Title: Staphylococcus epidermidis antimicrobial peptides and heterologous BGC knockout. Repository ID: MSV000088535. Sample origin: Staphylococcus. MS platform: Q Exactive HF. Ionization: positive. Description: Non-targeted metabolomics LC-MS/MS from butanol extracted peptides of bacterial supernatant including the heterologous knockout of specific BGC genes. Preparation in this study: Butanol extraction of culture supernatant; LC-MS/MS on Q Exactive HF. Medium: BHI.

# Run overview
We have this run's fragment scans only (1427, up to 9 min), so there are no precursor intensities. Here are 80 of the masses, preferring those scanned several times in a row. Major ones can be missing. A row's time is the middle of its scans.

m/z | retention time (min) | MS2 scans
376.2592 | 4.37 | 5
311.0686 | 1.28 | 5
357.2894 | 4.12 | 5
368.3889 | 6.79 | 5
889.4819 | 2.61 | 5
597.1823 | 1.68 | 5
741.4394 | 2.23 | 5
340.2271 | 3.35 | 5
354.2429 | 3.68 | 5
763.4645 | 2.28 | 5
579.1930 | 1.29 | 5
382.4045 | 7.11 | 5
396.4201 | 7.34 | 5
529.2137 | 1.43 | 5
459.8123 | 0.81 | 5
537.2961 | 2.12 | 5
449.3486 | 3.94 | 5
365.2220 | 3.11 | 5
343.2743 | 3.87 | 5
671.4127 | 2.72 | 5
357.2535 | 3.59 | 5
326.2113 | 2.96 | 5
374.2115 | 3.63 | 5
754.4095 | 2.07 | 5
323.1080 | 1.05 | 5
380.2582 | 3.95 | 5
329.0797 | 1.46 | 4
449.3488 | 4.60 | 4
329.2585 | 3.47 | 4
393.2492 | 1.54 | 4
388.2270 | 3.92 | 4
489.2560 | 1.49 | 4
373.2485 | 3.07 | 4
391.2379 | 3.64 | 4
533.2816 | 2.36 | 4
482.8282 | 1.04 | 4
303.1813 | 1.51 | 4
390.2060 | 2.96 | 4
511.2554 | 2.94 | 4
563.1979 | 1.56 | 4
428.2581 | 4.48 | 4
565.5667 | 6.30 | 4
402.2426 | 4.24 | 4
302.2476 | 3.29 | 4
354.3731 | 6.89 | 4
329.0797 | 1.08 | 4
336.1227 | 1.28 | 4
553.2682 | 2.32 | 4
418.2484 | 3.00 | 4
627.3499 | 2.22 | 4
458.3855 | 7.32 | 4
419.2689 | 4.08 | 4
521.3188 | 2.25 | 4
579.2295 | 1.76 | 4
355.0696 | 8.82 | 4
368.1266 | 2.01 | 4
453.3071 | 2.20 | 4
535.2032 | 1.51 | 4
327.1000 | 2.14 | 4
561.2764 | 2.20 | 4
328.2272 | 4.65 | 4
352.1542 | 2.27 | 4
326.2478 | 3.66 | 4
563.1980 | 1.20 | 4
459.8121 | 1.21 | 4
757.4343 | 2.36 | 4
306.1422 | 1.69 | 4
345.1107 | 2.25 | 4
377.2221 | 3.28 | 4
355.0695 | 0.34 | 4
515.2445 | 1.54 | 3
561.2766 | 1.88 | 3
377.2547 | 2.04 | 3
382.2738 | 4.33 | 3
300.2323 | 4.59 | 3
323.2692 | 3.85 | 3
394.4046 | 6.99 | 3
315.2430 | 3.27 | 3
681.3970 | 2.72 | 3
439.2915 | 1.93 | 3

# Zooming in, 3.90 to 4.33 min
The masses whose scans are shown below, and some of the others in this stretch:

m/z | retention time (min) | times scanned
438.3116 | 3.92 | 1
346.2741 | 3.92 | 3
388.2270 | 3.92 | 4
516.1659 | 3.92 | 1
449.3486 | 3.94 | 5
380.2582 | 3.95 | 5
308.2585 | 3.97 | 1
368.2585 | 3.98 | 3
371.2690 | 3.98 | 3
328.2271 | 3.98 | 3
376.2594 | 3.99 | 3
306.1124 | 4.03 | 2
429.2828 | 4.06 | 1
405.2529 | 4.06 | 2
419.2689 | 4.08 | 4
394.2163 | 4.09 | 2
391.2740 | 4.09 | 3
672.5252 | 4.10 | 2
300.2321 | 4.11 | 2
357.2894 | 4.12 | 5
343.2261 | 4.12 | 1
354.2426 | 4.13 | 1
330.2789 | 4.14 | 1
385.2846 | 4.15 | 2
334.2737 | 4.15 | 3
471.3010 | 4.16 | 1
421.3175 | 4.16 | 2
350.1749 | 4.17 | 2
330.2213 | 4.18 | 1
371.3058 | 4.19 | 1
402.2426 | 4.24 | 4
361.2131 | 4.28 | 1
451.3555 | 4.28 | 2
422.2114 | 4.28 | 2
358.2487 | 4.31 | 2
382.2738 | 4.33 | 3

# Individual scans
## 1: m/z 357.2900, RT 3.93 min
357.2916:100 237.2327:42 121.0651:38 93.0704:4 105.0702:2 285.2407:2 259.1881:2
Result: Composition C23H37N2O+; not identified further. Another ion of the same compound would help confirm this. (p = 0.90).
Peak formulas, by exact mass: 357.2916: C23H37N2O+ (precursor); 237.2327: C15H29N2+; 121.0651: C8H9O+; 105.0702: C8H9+; 93.0704: C7H9+

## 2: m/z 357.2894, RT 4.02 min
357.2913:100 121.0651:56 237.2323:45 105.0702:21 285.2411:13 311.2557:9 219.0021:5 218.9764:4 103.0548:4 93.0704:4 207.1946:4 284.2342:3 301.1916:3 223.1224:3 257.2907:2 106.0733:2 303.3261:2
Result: Tentative composition C23H37N2O+. Another ion of the same compound would help confirm this. (p = 0.68).
Peak formulas, by exact mass: 357.2913: C23H37N2O+ (precursor); 237.2323: C15H29N2+; 121.0651: C8H9O+; 105.0702: C8H9+; 103.0548: C8H7+; 93.0704: C7H9+

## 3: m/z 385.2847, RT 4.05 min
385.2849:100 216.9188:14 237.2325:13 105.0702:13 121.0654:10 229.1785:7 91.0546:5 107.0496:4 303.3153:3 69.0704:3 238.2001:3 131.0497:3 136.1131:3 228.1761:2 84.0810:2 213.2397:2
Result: Composition C24H37N2O2+; not identified further. Another ion of the same compound would help confirm this. (p = 0.96).
Peak formulas, by exact mass: 385.2849: C24H37N2O2+ (precursor); 237.2325: C15H29N2+; 228.1761: C16H22N+; 136.1131: C9H14N+; 131.0497: C9H7O+; 121.0654: C8H9O+; 107.0496: C7H7O+; 105.0702: C8H9+; 91.0546: C7H7+; 84.0810: C5H10N+; 69.0704: C5H9+

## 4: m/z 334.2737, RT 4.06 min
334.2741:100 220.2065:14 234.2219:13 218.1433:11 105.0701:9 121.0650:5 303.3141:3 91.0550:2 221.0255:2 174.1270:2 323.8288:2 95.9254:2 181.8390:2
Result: Tentative composition C21H36NO2+. (p = 0.75).
Peak formulas, by exact mass: 334.2741: C21H36NO2+ (precursor); 234.2219: C16H28N+; 220.2065: C15H26N+; 121.0650: C8H9O+; 105.0701: C8H9+; 91.0550: C7H7+

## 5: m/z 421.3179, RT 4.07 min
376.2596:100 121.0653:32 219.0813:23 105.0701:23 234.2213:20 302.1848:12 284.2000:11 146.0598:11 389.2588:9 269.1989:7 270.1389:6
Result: By mass alone: 121.0653 C8H9O+, 105.0701 C8H9+.

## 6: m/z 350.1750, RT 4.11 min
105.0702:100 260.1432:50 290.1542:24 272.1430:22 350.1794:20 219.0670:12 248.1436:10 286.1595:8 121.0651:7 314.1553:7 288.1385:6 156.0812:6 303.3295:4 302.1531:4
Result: Composition C22H24NO3+; not identified further. (p = 0.99).
Peak formulas, by exact mass: 350.1794: C22H24NO3+ (precursor); 314.1553: C22H20NO+; 290.1542: C20H20NO+; 288.1385: C20H18NO+; 286.1595: C21H20N+; 260.1432: C19H18N+; 248.1436: C18H18N+; 156.0812: C11H10N+; 121.0651: C8H9O+; 105.0702: C8H9+

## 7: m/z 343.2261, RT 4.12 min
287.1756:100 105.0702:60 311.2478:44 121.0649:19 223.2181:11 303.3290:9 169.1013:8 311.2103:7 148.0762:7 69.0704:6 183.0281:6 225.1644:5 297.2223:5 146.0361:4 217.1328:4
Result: By mass alone: 169.1013 C13H13+, 121.0649 C8H9O+, 105.0702 C8H9+, 69.0704 C5H9+.

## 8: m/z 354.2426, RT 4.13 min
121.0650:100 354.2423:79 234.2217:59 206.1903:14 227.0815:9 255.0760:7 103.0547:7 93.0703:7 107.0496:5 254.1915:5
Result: Likely formula C23H31NO2 ([M+H]+, ion C23H32NO2+). (p = 0.86).
Peak formulas, by exact mass: 354.2423: C23H32NO2+ (precursor); 254.1915: C18H24N+; 234.2217: C16H28N+; 206.1903: C14H24N+; 121.0650: C8H9O+; 107.0496: C7H7O+; 103.0547: C8H7+; 93.0703: C7H9+

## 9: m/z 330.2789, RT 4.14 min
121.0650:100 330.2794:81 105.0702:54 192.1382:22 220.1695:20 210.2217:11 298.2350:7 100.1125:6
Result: Composition C22H36NO+; not identified further. (p = 0.93).
Peak formulas, by exact mass: 330.2794: C22H36NO+ (precursor); 220.1695: C14H22NO+; 210.2217: C14H28N+; 192.1382: C12H18NO+; 121.0650: C8H9O+; 105.0702: C8H9+; 100.1125: C6H14N+

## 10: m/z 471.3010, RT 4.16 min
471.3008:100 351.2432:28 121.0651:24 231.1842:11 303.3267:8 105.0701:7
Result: By mass alone: 121.0651 C8H9O+, 105.0701 C8H9+.

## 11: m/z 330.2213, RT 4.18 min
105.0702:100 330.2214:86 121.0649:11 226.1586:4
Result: Tentative composition C24H28N+. (p = 0.82).
Peak formulas, by exact mass: 330.2214: C24H28N+ (precursor); 105.0702: C8H9+

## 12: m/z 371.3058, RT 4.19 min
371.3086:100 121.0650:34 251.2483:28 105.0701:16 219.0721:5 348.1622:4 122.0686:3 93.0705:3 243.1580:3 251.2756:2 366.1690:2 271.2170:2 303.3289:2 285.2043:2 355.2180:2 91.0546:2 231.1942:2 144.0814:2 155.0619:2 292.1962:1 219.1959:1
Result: Tentative composition C24H39N2O+. (p = 0.68).
Peak formulas, by exact mass: 371.3086: C24H39N2O+ (precursor); 271.2170: C18H27N2+; 251.2483: C16H31N2+; 144.0814: C10H10N+; 121.0650: C8H9O+; 105.0701: C8H9+; 93.0705: C7H9+; 91.0546: C7H7+

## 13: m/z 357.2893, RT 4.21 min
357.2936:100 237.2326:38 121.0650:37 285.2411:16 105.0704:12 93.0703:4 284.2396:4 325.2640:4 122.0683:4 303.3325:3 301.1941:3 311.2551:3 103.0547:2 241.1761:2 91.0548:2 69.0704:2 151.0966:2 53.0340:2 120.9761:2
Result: Precursor loses CH4O to 325.2640. By mass alone: 121.0650 C8H9O+, 105.0704 C8H9+, 103.0547 C8H7+, 93.0703 C7H9+, 91.0548 C7H7+, 69.0704 C5H9+.

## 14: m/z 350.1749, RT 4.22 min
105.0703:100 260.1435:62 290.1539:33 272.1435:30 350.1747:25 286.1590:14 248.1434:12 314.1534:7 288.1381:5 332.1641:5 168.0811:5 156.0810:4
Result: Composition C22H24NO3+; not identified further. (p = 0.99).
Peak formulas, by exact mass: 350.1747: C22H24NO3+ (precursor); 290.1539: C20H20NO+; 288.1381: C20H18NO+; 286.1590: C21H20N+; 272.1435: C20H18N+; 260.1435: C19H18N+; 248.1434: C18H18N+; 168.0811: C12H10N+; 156.0810: C11H10N+; 105.0703: C8H9+

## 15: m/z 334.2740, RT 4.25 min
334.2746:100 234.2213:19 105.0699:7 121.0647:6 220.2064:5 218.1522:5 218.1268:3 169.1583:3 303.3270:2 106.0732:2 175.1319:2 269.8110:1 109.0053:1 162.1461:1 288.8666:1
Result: Composition C21H36NO2+; not identified further. (p = 0.95).
Peak formulas, by exact mass: 334.2746: C21H36NO2+ (precursor); 234.2213: C16H28N+; 220.2064: C15H26N+; 169.1583: C11H21O+; 121.0647: C8H9O+; 105.0699: C8H9+

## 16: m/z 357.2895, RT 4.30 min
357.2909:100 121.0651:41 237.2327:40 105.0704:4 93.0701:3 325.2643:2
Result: Candidate ion formulas, none certain: C23H37N2O+, score 0.87. If right, neutral C23H36N2O, [M+H]+. If C23H37N2O+: assigned ions: 325.2643 C22H33N2+, 237.2327 C15H29N2+, 121.0651 C8H9O+, 105.0704 C8H9+, 93.0701 C7H9+.

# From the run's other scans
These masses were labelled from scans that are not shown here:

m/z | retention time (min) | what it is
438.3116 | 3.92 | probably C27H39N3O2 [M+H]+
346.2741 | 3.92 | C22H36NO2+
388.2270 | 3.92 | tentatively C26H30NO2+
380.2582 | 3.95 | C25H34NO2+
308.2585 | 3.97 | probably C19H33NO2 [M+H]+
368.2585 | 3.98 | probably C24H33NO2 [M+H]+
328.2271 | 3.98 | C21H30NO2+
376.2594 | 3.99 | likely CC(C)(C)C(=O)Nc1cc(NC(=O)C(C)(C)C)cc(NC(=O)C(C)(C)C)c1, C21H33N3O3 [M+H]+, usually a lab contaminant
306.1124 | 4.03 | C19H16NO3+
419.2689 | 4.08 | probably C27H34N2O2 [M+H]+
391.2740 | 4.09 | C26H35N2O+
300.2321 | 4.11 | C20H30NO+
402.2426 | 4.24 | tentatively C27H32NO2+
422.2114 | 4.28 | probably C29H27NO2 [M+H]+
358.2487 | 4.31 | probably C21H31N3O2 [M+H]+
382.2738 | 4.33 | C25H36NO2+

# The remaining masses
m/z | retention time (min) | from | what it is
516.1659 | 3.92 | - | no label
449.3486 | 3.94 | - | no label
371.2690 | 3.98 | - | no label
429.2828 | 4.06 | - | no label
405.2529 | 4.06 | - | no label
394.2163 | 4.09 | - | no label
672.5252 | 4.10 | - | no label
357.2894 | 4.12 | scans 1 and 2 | probably C23H37N2O+
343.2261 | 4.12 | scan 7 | no label
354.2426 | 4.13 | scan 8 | probably C23H31NO2 [M+H]+
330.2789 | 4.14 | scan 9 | C22H36NO+
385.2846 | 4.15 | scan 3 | probably C24H37N2O2+
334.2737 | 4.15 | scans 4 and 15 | tentatively C21H36NO2+
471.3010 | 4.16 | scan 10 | no label
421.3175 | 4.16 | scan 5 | no label
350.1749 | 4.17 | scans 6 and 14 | C22H24NO3+
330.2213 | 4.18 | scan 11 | tentatively C24H28N+
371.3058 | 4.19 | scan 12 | tentatively C24H39N2O+
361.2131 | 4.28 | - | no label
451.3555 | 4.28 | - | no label